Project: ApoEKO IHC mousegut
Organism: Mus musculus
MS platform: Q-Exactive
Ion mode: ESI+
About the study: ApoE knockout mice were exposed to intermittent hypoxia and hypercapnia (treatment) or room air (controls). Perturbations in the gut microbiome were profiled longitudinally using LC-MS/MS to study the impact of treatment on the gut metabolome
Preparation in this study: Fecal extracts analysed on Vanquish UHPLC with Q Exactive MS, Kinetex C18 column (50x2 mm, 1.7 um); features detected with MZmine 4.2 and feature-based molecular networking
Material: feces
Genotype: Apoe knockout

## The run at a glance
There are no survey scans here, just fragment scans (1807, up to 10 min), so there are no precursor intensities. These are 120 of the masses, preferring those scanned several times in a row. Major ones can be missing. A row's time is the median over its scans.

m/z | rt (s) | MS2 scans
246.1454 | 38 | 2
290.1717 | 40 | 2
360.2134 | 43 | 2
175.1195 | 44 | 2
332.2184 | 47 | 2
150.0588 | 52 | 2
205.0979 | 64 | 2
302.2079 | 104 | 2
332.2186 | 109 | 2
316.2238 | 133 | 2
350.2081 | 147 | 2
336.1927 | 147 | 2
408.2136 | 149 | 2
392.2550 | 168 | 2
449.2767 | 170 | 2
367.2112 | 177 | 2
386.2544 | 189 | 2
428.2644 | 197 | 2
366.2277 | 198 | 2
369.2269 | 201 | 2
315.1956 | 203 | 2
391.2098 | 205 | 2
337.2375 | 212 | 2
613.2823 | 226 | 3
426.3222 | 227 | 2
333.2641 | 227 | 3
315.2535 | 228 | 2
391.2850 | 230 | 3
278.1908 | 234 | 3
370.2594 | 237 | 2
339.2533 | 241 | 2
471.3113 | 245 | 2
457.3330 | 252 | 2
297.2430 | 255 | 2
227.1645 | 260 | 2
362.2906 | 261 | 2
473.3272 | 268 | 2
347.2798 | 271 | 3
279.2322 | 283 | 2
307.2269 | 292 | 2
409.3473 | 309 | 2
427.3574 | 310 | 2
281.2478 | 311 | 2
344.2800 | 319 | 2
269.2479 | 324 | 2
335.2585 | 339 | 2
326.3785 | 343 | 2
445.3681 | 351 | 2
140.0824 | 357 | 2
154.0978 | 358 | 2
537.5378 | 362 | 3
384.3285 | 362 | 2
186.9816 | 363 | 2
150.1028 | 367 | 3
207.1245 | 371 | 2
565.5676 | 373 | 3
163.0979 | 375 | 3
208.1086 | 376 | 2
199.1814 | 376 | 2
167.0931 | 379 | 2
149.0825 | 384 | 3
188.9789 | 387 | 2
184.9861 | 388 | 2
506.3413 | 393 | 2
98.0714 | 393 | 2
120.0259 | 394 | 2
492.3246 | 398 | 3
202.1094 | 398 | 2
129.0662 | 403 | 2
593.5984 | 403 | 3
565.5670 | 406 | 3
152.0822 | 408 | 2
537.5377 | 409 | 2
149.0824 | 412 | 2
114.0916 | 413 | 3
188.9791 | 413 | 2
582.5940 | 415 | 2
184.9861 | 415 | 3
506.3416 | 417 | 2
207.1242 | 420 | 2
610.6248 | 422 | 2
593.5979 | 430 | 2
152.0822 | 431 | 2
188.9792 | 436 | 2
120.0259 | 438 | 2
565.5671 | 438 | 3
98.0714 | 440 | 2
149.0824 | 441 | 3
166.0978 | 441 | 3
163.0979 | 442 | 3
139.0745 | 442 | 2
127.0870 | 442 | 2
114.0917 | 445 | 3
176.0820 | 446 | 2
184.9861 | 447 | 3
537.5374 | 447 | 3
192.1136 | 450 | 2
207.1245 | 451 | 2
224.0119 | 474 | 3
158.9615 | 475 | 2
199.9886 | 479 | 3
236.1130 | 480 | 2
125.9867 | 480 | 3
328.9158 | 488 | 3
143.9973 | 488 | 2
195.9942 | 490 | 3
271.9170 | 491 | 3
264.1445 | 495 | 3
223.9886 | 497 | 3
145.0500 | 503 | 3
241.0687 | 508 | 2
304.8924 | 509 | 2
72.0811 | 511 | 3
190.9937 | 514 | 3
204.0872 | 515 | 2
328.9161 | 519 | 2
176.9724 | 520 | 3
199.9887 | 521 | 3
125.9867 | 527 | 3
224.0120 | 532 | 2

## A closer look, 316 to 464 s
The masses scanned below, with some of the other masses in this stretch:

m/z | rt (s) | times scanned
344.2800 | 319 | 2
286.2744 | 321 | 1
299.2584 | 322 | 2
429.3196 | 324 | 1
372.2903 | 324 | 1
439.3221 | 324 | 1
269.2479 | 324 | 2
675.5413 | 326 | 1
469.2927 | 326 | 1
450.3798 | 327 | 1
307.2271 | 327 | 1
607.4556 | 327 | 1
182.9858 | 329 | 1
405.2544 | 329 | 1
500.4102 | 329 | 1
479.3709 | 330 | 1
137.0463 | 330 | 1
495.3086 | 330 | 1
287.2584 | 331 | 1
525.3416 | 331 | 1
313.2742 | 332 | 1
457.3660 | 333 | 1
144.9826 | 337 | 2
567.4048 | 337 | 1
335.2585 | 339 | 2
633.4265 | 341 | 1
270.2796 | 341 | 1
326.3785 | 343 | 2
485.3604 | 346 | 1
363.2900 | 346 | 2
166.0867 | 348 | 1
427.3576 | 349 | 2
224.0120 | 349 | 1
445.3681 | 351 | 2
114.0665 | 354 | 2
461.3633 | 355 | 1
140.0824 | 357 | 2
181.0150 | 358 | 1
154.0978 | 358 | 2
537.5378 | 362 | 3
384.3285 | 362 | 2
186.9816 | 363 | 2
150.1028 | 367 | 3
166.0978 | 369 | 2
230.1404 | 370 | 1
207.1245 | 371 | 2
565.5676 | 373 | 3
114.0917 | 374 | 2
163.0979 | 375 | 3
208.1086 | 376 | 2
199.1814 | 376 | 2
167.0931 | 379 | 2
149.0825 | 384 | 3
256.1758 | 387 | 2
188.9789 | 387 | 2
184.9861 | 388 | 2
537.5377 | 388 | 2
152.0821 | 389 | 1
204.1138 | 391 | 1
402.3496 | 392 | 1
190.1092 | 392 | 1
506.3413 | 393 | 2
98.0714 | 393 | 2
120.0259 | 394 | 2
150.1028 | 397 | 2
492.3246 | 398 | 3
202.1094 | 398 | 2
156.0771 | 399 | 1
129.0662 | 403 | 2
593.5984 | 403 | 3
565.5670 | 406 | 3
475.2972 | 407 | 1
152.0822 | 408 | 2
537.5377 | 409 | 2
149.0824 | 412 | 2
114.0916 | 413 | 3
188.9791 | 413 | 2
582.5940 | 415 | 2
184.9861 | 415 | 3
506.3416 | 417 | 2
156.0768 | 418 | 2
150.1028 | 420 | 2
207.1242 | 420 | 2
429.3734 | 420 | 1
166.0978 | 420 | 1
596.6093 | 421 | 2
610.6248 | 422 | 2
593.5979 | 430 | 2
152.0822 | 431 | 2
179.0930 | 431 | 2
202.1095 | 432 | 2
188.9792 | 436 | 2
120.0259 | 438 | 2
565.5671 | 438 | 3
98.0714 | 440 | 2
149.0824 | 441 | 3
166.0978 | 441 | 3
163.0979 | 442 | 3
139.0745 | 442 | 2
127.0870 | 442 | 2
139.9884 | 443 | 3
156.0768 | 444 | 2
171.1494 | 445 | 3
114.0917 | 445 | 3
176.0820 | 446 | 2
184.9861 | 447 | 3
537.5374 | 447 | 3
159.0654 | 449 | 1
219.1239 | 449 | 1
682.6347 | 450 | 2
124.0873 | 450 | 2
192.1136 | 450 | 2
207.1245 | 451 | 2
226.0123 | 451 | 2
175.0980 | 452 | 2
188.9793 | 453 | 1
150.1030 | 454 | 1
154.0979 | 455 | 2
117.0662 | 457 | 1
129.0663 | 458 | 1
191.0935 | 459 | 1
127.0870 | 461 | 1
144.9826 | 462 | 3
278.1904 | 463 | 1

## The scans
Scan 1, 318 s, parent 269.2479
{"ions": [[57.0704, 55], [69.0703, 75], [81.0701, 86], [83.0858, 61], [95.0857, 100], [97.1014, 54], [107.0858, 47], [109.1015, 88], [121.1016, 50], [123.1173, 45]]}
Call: Ion formula C17H33O2+; adduct and structure open. Estimated probability 1.00.
Annotated peaks:
123.1173 = C9H15+
121.1016 = C9H13+
109.1015 = C8H13+
107.0858 = C8H11+
97.1014 = C7H13+
95.0857 = C7H11+
83.0858 = C6H11+
81.0701 = C6H9+
69.0703 = C5H9+
57.0704 = C4H9+

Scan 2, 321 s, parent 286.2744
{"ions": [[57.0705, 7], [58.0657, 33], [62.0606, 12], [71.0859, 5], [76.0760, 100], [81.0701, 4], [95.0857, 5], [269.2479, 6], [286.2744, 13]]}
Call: Tentatively N-(2-hydroxypropyl)tetradecanamide, CCCCCCCCCCCCCC(=O)NCC(C)O or a related isomer (C17H35NO2, [M+H]+). Estimated probability 0.57.
Annotated peaks:
286.2744 = C17H36NO2+ (precursor)
269.2479 = C17H33O2+ (loss of NH3)
95.0857 = C7H11+
81.0701 = C6H9+
76.0760 = C3H10NO+
71.0859 = C5H11+
62.0606 = C2H8NO+
58.0657 = C3H8N+
57.0705 = C4H9+

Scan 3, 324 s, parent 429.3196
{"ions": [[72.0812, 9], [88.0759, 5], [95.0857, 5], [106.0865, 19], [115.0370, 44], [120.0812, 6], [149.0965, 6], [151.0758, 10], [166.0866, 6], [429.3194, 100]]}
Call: Fragments with one fitting formula: 149.0965 C10H13O+, 120.0812 C8H10N+, 106.0865 C4H12NO2+, 95.0857 C7H11+, 88.0759 C4H10NO+, 72.0812 C4H10N+.

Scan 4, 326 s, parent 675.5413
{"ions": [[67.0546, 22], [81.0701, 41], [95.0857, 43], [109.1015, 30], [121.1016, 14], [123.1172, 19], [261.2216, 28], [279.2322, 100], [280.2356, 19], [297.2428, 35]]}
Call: Ranked ion formulas (unconfirmed): C38H75O9+ 0.87. The first would be C38H74O9 as [M+H]+. Assuming C38H75O9+: assigned product ions: 297.2428 C18H33O3+, 279.2322 C18H31O2+, 261.2216 C18H29O+, 123.1172 C9H15+, 121.1016 C9H13+, 109.1015 C8H13+, 95.0857 C7H11+, 81.0701 C6H9+, 67.0546 C5H7+.

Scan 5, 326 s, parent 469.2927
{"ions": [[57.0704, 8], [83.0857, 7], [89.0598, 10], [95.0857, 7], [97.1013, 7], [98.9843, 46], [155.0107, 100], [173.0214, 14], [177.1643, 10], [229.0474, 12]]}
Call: Probably LPG O-16:1, C22H45O8P, as [M+H]+. Estimated probability 0.90.
Annotated peaks:
229.0474 = C6H14O7P+
177.1643 = C13H21+
173.0214 = C3H10O6P+
155.0107 = C3H8O5P+
98.9843 = H4O4P+
97.1013 = C7H13+
95.0857 = C7H11+
89.0598 = C4H9O2+
83.0857 = C6H11+
57.0704 = C4H9+

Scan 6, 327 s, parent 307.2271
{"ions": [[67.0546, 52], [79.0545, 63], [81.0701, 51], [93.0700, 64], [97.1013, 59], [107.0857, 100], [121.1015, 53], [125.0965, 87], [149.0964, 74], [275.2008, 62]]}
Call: A weak lead: FA 18:4;O methyl ester, C19H30O3, [M+H]+. Estimated probability 0.50.
Annotated peaks:
275.2008 = C18H27O2+ (loss of CH4O)
149.0964 = C10H13O+
125.0965 = C8H13O+
121.1015 = C9H13+
107.0857 = C8H11+
97.1013 = C7H13+
93.0700 = C7H9+
81.0701 = C6H9+
79.0545 = C6H7+
67.0546 = C5H7+

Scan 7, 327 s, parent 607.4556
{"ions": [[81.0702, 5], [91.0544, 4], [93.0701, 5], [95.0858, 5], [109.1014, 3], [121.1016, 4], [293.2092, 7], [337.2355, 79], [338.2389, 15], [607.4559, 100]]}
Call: Tentative composition C34H64NaO7+.
Annotated peaks:
607.4559 = C34H64NaO7+ (precursor)
337.2355 = C18H34NaO4+
293.2092 = C16H30NaO3+
121.1016 = C9H13+
109.1014 = C8H13+
95.0858 = C7H11+
93.0701 = C7H9+
91.0544 = C7H7+
81.0702 = C6H9+

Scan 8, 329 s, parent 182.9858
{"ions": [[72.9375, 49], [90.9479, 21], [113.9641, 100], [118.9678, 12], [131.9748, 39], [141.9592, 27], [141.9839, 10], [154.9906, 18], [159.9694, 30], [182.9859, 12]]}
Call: Likely inorganic or metal-containing ion. Estimated probability 0.80.

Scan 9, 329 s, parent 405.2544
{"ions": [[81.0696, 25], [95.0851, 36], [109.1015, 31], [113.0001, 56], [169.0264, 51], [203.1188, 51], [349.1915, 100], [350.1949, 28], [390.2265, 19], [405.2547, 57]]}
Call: Neutral losses: C4H8 to 349.1915. Fragments with one fitting formula: 109.1015 C8H13+, 81.0696 C6H9+.

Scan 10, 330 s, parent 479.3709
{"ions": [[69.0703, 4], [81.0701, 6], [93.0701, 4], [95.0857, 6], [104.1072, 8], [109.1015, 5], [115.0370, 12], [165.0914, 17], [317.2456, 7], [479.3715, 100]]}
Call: Fragments with one fitting formula: 109.1015 C8H13+, 104.1072 C5H14NO+, 95.0857 C7H11+, 93.0701 C7H9+, 81.0701 C6H9+, 69.0703 C5H9+. Often a marker: 104.1072 (choline); isomers are possible.

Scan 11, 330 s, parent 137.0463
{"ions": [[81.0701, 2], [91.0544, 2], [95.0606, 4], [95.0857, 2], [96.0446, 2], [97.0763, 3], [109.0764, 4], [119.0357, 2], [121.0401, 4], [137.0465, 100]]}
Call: Tentative composition C5H5N4O+.

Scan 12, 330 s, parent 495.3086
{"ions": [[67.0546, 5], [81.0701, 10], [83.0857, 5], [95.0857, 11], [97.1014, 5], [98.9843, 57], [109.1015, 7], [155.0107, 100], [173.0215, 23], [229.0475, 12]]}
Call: Likely formula C24H47O8P ([M+H]+, ion C24H48O8P+). Estimated probability 0.99. Class: Glycerophospholipids.
Annotated peaks:
229.0475 = C6H14O7P+
173.0215 = C3H10O6P+
155.0107 = C3H8O5P+
109.1015 = C8H13+
98.9843 = H4O4P+
97.1014 = C7H13+
95.0857 = C7H11+
83.0857 = C6H11+
81.0701 = C6H9+
67.0546 = C5H7+

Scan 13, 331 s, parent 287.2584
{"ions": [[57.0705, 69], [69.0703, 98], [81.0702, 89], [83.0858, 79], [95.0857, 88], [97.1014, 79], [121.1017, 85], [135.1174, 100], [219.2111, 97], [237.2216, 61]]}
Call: Fragments with one fitting formula: 97.1014 C7H13+, 83.0858 C6H11+, 81.0702 C6H9+, 69.0703 C5H9+, 57.0705 C4H9+.

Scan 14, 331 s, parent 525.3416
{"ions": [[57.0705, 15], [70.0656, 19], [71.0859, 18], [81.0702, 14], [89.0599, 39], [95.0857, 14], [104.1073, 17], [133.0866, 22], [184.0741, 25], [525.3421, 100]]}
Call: Fragments with one fitting formula: 133.0866 C6H13O3+, 104.1073 C5H14NO+, 95.0857 C7H11+, 89.0599 C4H9O2+, 81.0702 C6H9+, 71.0859 C5H11+, 70.0656 C4H8N+, 57.0705 C4H9+. Often a marker: 133.0866 (polyethylene glycol unit), 104.1073 (choline), 89.0599 (polyethylene glycol unit); isomers are possible.

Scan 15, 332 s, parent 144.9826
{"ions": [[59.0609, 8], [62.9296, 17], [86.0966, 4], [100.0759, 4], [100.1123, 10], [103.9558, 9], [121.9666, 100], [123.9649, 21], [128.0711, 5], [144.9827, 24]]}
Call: Likely inorganic or metal-containing ion. Estimated probability 0.80.

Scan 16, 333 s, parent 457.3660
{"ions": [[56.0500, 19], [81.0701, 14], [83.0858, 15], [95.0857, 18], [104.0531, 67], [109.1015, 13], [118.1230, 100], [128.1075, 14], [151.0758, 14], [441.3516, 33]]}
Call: Ion formula C30H49O3+; adduct and structure open. This scan alone may not settle the call. Much of the strong signal is not assigned to this ion.

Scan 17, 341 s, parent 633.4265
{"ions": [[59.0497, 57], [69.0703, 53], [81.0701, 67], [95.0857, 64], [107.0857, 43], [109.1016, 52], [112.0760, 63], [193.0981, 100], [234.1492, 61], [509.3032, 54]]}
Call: Ranked ion formulas (unconfirmed): C39H57N2O5+ 0.34. Fragments with one fitting formula: 112.0760 C6H10NO+, 109.1016 C8H13+, 107.0857 C8H11+, 95.0857 C7H11+, 81.0701 C6H9+, 69.0703 C5H9+, 59.0497 C3H7O+.

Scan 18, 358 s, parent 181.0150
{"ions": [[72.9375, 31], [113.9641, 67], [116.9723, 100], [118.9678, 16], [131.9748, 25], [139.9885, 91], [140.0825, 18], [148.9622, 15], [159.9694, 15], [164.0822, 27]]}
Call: Likely inorganic or metal-containing ion. Estimated probability 0.80.

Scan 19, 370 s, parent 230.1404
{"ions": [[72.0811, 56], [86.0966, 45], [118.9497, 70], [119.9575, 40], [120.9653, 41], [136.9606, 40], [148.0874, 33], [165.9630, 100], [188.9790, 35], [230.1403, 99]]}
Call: Tentative composition C12H16N5+. This spectrum alone may not be enough to confirm it. Much of the strong signal is not assigned to this ion.

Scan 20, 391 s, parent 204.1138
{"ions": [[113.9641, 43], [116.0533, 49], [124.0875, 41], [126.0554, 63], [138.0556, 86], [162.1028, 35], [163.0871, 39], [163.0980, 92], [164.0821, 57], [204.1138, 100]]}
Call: Tentative composition C11H14N3O+. This spectrum alone may not be enough to confirm it.

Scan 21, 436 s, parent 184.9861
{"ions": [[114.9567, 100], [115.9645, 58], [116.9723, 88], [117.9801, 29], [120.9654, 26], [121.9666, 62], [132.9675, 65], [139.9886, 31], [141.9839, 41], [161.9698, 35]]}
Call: Likely inorganic or metal-containing ion. Estimated probability 0.80.

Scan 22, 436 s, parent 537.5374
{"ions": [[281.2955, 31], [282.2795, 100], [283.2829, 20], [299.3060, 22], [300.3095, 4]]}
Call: Tentatively N-[2-(hexadecanoylamino)ethyl]hexadecanamide, CCCCCCCCCCCCCCCC(=O)NCCNC(=O)CCCCCCCCCCCCCCC or a related isomer (C34H68N2O2, [M+H]+). Estimated probability 0.68.
Annotated peaks:
299.3060 = C18H39N2O+
282.2795 = C18H36NO+
281.2955 = C18H37N2+

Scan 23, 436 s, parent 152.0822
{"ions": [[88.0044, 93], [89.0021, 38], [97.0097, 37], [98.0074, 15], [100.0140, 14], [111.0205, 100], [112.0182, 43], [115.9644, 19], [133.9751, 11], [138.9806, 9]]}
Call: Tentative composition C7H10N3O+. This scan alone may not settle the call. Much of the strong signal is not assigned to this ion.

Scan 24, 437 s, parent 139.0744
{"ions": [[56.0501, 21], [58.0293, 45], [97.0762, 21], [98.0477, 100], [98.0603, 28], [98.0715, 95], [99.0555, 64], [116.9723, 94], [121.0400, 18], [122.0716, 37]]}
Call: Fragments with one fitting formula: 122.0716 C6H8N3+, 99.0555 C4H7N2O+, 98.0715 C4H8N3+, 98.0603 C5H8NO+, 97.0762 C5H9N2+.

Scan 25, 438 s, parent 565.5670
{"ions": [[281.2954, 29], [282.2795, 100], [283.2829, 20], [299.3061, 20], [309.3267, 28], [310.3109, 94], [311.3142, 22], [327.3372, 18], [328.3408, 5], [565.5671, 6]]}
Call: Likely N-[2-(hexadecanoylamino)ethyl]octadecanamide, CCCCCCCCCCCCCCCCCC(=O)NCCNC(=O)CCCCCCCCCCCCCCC or a close isomer (C36H72N2O2, [M+H]+). Estimated probability 0.73.
Annotated peaks:
565.5671 = C36H73N2O2+ (precursor)
327.3372 = C20H43N2O+
310.3109 = C20H40NO+
309.3267 = C20H41N2+
299.3061 = C18H39N2O+
282.2795 = C18H36NO+
281.2954 = C18H37N2+

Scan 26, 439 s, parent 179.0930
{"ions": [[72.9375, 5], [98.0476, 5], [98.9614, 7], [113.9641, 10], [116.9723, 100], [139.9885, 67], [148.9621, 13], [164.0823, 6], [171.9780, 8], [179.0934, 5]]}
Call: Tentative composition C8H11N4O+. This ion alone may not settle the call. Much of the strong signal is not assigned to this ion.

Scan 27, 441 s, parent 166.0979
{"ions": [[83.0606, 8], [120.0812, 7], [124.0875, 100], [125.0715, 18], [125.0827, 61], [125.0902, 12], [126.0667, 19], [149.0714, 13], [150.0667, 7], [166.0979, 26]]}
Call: Likely formula C8H11N3O ([M+H]+, ion C8H12N3O+). Estimated probability 0.87.
Candidates for C8H11N3O [M+H]+, with the chance of each:
N-(2,5-dimethylpyrimidin-4-yl)acetamide, CC(=O)Nc1nc(C)ncc1C (in silico), p=0.09
CC(=O)Nc1cnc(C)nc1C (in silico), p=0.04
CC(=O)Nc1nc(C)cnc1C (in silico), p=0.04
not listed, p=0.83
Annotated peaks:
166.0979 = C8H12N3O+ (precursor)
150.0667 = C7H8N3O+ (loss of CH4)
149.0714 = C8H9N2O+ (loss of NH3)
126.0667 = C5H8N3O+ (loss of C3H4)
125.0715 = C6H9N2O+ (loss of C2H3N)
124.0875 = C6H10N3+ (loss of C2H2O)
83.0606 = C4H7N2+ (loss of C4H5NO)

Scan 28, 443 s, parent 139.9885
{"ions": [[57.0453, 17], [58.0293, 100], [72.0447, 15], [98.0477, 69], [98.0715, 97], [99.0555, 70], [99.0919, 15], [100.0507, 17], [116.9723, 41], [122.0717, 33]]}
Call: Likely inorganic or metal-containing ion. This scan alone may not settle the call. Estimated probability 0.73.

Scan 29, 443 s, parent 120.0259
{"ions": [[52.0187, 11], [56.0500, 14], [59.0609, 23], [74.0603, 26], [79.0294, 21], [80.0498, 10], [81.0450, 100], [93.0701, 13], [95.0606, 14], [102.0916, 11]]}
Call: Unassigned.

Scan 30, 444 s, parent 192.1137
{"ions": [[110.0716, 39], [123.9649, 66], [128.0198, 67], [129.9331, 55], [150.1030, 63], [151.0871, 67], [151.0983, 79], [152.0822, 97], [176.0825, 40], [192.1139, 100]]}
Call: Tentative composition C10H14N3O+. This spectrum alone may not be enough to confirm it. Estimated probability 0.75.
Annotated peaks:
192.1139 = C10H14N3O+ (precursor)
176.0825 = C9H10N3O+ (loss of CH4)
152.0822 = C7H10N3O+ (loss of C3H4)
151.0871 = C8H11N2O+ (loss of C2H3N)
150.1030 = C8H12N3+ (loss of C2H2O)
110.0716 = C5H8N3+ (loss of C5H6O)

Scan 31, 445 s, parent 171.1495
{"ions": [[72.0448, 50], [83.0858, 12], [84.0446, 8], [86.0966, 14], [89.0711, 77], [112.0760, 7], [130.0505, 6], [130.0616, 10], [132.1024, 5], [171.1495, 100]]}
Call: Likely formula C9H18N2O ([M+H]+, ion C9H19N2O+). Estimated probability 0.89.
Candidates for C9H18N2O [M+H]+, with the chance of each:
3-Cyclohexyl-1,1-dimethylurea, CN(C)C(=O)NC1CCCCC1, p=0.45
not listed, p=0.55
Annotated peaks:
171.1495 = C9H19N2O+ (precursor)
112.0760 = C6H10NO+ (loss of C3H9N)
89.0711 = C3H9N2O+ (loss of C6H10)
86.0966 = C5H12N+ (loss of C4H7NO)
84.0446 = C4H6NO+ (loss of C5H13N)
83.0858 = C6H11+ (loss of C3H8N2O)
72.0448 = C3H6NO+ (loss of C6H13N)

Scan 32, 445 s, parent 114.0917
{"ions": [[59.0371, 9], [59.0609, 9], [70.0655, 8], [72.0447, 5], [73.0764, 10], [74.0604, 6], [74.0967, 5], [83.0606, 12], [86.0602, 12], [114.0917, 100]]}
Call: Likely formula C6H11NO ([M+H]+, ion C6H12NO+). Estimated probability 0.77.
Candidates for C6H11NO [M+H]+, with the chance of each:
Caprolactam, OC1=NCCCCC1, p=0.48
3-iminohexan-2-one, CCCC(=N)C(C)=O, p=0.06
not listed, p=0.46
Annotated peaks:
114.0917 = C6H12NO+ (precursor)
86.0602 = C4H8NO+ (loss of C2H4)
74.0604 = C3H8NO+ (loss of C3H4)
72.0447 = C3H6NO+ (loss of C3H6)
70.0655 = C4H8N+ (loss of C2H4O)

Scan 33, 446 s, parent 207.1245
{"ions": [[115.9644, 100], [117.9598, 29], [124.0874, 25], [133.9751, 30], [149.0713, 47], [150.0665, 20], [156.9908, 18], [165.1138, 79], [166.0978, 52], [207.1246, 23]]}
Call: Ion formula C10H15N4O+; adduct and structure open. This scan alone may not settle the call. Estimated probability 0.97.
Annotated peaks:
207.1246 = C10H15N4O+ (precursor)
166.0978 = C8H12N3O+ (loss of C2H3N)
165.1138 = C8H13N4+ (loss of C2H2O)
150.0665 = C7H8N3O+ (loss of C3H7N)
149.0713 = C8H9N2O+ (loss of C2H6N2)
124.0874 = C6H10N3+ (loss of C4H5NO)

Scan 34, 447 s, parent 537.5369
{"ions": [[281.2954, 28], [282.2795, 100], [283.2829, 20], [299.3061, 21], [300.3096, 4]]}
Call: Tentatively N-[2-(hexadecanoylamino)ethyl]hexadecanamide, CCCCCCCCCCCCCCCC(=O)NCCNC(=O)CCCCCCCCCCCCCCC or a related isomer (C34H68N2O2, [M+H]+). Estimated probability 0.68.
Annotated peaks:
299.3061 = C18H39N2O+
282.2795 = C18H36NO+
281.2954 = C18H37N2+

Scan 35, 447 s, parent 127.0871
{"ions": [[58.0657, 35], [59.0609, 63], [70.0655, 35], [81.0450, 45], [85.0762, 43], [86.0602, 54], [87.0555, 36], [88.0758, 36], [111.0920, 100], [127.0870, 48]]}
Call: Ion formula C6H11N2O+; adduct and structure open. Estimated probability 0.97.
Annotated peaks:
127.0870 = C6H11N2O+ (precursor)
88.0758 = C4H10NO+ (loss of C2HN)
87.0555 = C3H7N2O+ (loss of C3H4)
86.0602 = C4H8NO+ (loss of C2H3N)
85.0762 = C4H9N2+ (loss of C2H2O)
81.0450 = C4H5N2+ (loss of C2H6O)
70.0655 = C4H8N+ (loss of C2H3NO)
59.0609 = C2H7N2+ (loss of C4H4O)
58.0657 = C3H8N+ (loss of C3H3NO)

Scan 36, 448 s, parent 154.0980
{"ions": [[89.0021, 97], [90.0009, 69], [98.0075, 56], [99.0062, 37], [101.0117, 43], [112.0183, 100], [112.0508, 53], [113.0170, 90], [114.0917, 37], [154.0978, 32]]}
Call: Ion formula C7H12N3O+; adduct and structure open. Much of the strong signal is not assigned to this ion.

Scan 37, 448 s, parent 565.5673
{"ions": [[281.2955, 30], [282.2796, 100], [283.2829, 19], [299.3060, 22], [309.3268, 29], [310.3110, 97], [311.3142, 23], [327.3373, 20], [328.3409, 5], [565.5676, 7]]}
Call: Likely N-[2-(hexadecanoylamino)ethyl]octadecanamide, CCCCCCCCCCCCCCCCCC(=O)NCCNC(=O)CCCCCCCCCCCCCCC or a close isomer (C36H72N2O2, [M+H]+). Estimated probability 0.73.
Annotated peaks:
565.5676 = C36H73N2O2+ (precursor)
327.3373 = C20H43N2O+
310.3110 = C20H40NO+
309.3268 = C20H41N2+
299.3060 = C18H39N2O+
282.2796 = C18H36NO+
281.2955 = C18H37N2+

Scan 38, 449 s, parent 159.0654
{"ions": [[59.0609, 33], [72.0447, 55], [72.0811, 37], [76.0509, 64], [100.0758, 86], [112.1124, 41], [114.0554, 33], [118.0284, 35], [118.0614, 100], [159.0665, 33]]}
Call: Fragments with one fitting formula: 114.0554 C5H8NO2+.

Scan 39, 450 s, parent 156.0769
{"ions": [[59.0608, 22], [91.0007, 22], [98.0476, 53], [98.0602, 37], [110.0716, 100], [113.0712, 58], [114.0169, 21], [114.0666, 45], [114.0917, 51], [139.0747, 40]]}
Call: Likely formula C6H9N3O2 ([M+H]+, ion C6H10N3O2+). Estimated probability 0.71.
Annotated peaks:
139.0747 = C6H9N3O+•
114.0666 = C4H8N3O+ (loss of C2H2O)
113.0712 = C5H9N2O+ (loss of HNCO)
110.0716 = C5H8N3+ (loss of CH2O2)
98.0602 = C5H8NO+ (loss of CH2N2O)
59.0608 = C2H7N2+ (loss of C4H3NO2)

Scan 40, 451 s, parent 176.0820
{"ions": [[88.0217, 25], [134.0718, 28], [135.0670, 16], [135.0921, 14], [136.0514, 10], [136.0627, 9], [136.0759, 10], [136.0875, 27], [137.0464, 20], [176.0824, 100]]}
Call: Tentative composition C9H10N3O+. Estimated probability 0.52.
Annotated peaks:
176.0824 = C9H10N3O+ (precursor)
136.0759 = C8H10NO+ (loss of CN2)
136.0627 = C7H8N2O+•
136.0514 = C6H6N3O+ (loss of C3H4)
134.0718 = C7H8N3+ (loss of C2H2O)

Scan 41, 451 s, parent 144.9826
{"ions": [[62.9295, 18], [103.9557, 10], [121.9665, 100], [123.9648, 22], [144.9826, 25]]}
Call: Likely inorganic or metal-containing ion. Estimated probability 0.80.

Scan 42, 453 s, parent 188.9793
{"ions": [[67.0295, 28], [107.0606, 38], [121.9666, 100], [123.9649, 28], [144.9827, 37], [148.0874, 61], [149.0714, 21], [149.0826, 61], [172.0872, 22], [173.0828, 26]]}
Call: Not annotated.

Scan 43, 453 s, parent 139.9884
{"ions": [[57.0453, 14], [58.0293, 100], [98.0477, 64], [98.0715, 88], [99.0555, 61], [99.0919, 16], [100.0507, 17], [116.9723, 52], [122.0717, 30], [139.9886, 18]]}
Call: Likely inorganic or metal-containing ion. This scan alone may not settle the call. Estimated probability 0.78.

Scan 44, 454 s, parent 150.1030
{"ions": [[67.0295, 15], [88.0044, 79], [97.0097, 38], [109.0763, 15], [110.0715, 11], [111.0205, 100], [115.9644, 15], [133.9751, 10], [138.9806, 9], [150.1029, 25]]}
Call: Ion formula C8H12N3+; adduct and structure open. This scan alone may not settle the call. Much of the strong signal is not assigned to this ion.

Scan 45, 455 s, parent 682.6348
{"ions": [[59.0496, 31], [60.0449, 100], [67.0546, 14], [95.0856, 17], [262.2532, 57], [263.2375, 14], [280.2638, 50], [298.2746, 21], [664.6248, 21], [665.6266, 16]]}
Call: Likely formula C42H83NO5 ([M+H]+, ion C42H84NO5+). Estimated probability 0.98.
Annotated peaks:
664.6248 = C42H82NO4+ (loss of H2O)
298.2746 = C18H36NO2+
280.2638 = C18H34NO+
263.2375 = C18H31O+
262.2532 = C18H32N+
95.0856 = C7H11+
67.0546 = C5H7+
60.0449 = C2H6NO+
59.0496 = C3H7O+

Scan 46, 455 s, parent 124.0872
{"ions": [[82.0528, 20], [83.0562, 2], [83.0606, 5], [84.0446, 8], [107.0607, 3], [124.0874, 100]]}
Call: Likely formula C6H9N3 ([M+H]+, ion C6H10N3+). Estimated probability 0.89.
Candidates for C6H9N3 [M+H]+, with the chance of each:
6-methyl-7,7a-dihydro-1H-imidazo[1,2-b]pyrazole, CC1=NN2C=CNC2C1, p=0.06
N-(2H-pyrimidin-1-yl)ethanimine, CC=NN1C=CC=NC1, p=0.05
2-(1H-imidazol-5-yl)prop-2-en-1-amine, C=C(CN)c1cnc[nH]1, p=0.04
not listed, p=0.85
Annotated peaks:
124.0874 = C6H10N3+ (precursor)
107.0607 = C6H7N2+ (loss of NH3)
83.0606 = C4H7N2+ (loss of C2H3N)

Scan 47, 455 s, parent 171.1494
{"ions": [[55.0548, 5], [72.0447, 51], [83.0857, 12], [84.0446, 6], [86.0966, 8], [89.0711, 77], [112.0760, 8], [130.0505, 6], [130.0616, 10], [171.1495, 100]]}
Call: Likely formula C9H18N2O ([M+H]+, ion C9H19N2O+). Estimated probability 0.86.
Candidates for C9H18N2O [M+H]+, with the chance of each:
3-Cyclohexyl-1,1-dimethylurea, CN(C)C(=O)NC1CCCCC1, p=0.27
not listed, p=0.73
Annotated peaks:
171.1495 = C9H19N2O+ (precursor)
112.0760 = C6H10NO+ (loss of C3H9N)
89.0711 = C3H9N2O+ (loss of C6H10)
86.0966 = C5H12N+ (loss of C4H7NO)
84.0446 = C4H6NO+ (loss of C5H13N)
83.0857 = C6H11+ (loss of C3H8N2O)
72.0447 = C3H6NO+ (loss of C6H13N)
55.0548 = C4H7+

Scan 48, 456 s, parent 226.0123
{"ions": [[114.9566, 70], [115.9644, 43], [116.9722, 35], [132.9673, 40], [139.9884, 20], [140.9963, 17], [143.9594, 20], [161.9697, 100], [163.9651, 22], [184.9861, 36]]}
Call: Likely inorganic or metal-containing ion. Estimated probability 0.80.

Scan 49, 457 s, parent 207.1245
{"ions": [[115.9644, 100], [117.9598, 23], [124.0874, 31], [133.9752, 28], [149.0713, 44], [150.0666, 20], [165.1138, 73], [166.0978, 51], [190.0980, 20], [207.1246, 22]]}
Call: Ion formula C10H15N4O+; adduct and structure open. This scan alone may not settle the call. Estimated probability 0.97.
Annotated peaks:
207.1246 = C10H15N4O+ (precursor)
190.0980 = C10H12N3O+ (loss of NH3)
166.0978 = C8H12N3O+ (loss of C2H3N)
165.1138 = C8H13N4+ (loss of C2H2O)
150.0666 = C7H8N3O+ (loss of C3H7N)
149.0713 = C8H9N2O+ (loss of C2H6N2)
124.0874 = C6H10N3+ (loss of C4H5NO)

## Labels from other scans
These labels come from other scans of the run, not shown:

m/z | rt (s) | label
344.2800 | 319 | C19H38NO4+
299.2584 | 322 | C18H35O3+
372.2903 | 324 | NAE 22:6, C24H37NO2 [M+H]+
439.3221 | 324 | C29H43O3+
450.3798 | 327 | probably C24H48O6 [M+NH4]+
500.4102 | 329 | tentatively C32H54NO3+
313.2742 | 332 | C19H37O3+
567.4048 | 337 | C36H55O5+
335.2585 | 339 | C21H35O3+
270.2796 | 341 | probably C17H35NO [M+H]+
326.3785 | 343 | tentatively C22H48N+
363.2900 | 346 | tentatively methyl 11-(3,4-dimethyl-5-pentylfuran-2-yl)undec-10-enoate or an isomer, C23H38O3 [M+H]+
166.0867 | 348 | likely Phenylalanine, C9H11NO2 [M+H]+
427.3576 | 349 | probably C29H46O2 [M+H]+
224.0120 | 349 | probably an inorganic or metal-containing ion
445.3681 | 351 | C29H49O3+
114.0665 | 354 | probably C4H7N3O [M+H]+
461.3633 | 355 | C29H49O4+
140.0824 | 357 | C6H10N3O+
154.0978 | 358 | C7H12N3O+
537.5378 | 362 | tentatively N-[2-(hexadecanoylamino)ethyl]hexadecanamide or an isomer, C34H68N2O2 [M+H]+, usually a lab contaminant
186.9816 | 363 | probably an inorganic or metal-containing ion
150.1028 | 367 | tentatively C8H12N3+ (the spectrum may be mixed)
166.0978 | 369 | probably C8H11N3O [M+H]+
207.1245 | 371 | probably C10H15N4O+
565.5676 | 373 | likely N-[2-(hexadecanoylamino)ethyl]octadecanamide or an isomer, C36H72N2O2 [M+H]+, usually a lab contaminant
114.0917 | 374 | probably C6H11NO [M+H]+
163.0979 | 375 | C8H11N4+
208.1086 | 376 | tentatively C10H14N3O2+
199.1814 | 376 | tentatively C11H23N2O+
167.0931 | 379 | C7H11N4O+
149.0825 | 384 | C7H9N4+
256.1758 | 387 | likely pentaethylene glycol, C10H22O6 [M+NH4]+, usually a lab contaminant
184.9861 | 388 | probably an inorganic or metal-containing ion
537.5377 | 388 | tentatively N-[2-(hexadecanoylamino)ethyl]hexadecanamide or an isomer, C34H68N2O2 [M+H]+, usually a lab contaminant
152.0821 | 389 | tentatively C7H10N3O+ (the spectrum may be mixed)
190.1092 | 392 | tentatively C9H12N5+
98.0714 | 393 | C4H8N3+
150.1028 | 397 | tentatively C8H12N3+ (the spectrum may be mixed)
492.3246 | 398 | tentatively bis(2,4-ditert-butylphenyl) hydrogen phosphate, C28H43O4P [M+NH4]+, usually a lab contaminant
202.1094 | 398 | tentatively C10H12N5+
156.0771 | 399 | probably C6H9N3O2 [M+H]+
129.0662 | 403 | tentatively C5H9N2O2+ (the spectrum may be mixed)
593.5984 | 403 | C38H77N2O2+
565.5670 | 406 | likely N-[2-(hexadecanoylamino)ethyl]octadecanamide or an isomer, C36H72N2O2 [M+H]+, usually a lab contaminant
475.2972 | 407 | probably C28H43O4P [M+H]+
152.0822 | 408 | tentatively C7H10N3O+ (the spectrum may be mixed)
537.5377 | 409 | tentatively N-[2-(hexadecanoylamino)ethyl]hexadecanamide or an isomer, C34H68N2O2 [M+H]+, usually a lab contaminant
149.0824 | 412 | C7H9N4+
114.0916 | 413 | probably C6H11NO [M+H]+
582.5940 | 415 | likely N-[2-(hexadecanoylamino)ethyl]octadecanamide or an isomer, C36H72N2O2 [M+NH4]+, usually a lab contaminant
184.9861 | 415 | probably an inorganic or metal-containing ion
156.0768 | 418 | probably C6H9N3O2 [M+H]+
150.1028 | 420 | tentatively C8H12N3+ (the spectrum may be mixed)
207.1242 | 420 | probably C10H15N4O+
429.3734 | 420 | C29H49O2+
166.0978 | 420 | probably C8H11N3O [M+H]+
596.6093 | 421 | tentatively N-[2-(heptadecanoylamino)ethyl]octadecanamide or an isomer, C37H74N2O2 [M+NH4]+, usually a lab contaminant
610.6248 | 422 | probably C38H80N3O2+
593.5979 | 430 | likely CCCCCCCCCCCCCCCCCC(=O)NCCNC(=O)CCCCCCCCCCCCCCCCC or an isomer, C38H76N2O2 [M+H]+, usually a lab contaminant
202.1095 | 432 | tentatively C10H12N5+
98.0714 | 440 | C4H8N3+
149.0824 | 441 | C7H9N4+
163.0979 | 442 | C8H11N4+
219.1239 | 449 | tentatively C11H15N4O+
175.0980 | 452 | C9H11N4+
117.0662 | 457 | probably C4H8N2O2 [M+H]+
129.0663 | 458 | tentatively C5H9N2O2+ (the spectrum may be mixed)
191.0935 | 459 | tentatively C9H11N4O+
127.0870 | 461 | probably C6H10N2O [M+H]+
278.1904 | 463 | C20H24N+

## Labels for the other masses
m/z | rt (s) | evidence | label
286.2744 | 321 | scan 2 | tentatively N-(2-hydroxypropyl)tetradecanamide or an isomer, C17H35NO2 [M+H]+, usually a lab contaminant
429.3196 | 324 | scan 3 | unassigned
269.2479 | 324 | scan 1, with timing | probably [M+H-NH3]+ of the molecule that gives 286.2744 (tentatively N-(2-hydroxypropyl)tetradecanamide or an isomer), usually a lab contaminant
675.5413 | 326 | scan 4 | unassigned
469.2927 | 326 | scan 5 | likely LPG O-16:1, C22H45O8P [M+H]+
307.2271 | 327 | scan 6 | tentatively FA 18:4;O methyl ester, C19H30O3 [M+H]+
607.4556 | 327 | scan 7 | tentatively C34H64NaO7+
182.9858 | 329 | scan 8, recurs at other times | probably an inorganic or metal-containing ion (perhaps background, or a peak's tail)
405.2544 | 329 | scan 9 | unassigned
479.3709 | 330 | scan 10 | unassigned
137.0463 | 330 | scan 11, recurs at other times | tentatively C5H5N4O+ (perhaps background, or a peak's tail)
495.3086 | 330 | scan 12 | probably C24H47O8P [M+H]+
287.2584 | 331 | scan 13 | unassigned
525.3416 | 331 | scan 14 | unassigned
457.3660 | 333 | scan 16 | probably C30H49O3+ (the spectrum may be mixed)
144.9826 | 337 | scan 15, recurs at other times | probably an inorganic or metal-containing ion (perhaps background, or a peak's tail)
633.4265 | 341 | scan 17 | unassigned
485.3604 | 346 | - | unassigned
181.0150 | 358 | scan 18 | probably an inorganic or metal-containing ion
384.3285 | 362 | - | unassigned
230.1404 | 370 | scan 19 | tentatively C12H16N5+ (the spectrum may be mixed)
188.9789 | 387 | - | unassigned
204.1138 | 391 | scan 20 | tentatively C11H14N3O+
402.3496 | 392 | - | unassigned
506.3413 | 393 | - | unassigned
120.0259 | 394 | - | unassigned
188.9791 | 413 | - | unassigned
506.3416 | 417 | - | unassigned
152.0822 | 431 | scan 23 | tentatively C7H10N3O+ (the spectrum may be mixed)
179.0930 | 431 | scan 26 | tentatively C8H11N4O+ (the spectrum may be mixed)
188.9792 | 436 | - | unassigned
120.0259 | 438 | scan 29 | unassigned
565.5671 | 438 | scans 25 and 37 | likely N-[2-(hexadecanoylamino)ethyl]octadecanamide or an isomer, C36H72N2O2 [M+H]+, usually a lab contaminant
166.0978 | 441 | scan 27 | probably C8H11N3O [M+H]+
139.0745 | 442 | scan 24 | unassigned
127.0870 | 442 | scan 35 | C6H11N2O+
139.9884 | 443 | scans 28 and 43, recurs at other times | probably an inorganic or metal-containing ion (perhaps background, or a peak's tail)
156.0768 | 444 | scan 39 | probably C6H9N3O2 [M+H]+
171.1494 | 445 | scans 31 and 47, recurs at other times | probably C9H18N2O [M+H]+ (perhaps background, or a peak's tail)
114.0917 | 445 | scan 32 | probably C6H11NO [M+H]+
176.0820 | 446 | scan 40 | tentatively C9H10N3O+
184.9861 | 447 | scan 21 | probably an inorganic or metal-containing ion
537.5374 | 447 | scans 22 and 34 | tentatively N-[2-(hexadecanoylamino)ethyl]hexadecanamide or an isomer, C34H68N2O2 [M+H]+, usually a lab contaminant
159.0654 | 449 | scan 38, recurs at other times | unassigned (perhaps background, or a peak's tail)
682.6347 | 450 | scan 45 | probably C42H83NO5 [M+H]+
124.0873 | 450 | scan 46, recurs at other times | probably C6H9N3 [M+H]+ (perhaps background, or a peak's tail)
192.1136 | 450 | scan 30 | tentatively C10H14N3O+
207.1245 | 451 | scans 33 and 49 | probably C10H15N4O+
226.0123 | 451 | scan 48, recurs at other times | probably an inorganic or metal-containing ion (perhaps background, or a peak's tail)
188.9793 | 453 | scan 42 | unassigned
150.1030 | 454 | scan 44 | probably C8H12N3+ (the spectrum may be mixed)
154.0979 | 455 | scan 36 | probably C7H12N3O+ (the spectrum may be mixed)
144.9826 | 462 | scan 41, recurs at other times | probably an inorganic or metal-containing ion (perhaps background, or a peak's tail)

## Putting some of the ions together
- At 321 s, 2 masses probably come from one molecule, tentatively N-(2-hydroxypropyl)tetradecanamide or an isomer (C17H35NO2), usually a lab contaminant: 286.2744 [M+H]+ and 269.2479 [M+H-NH3]+.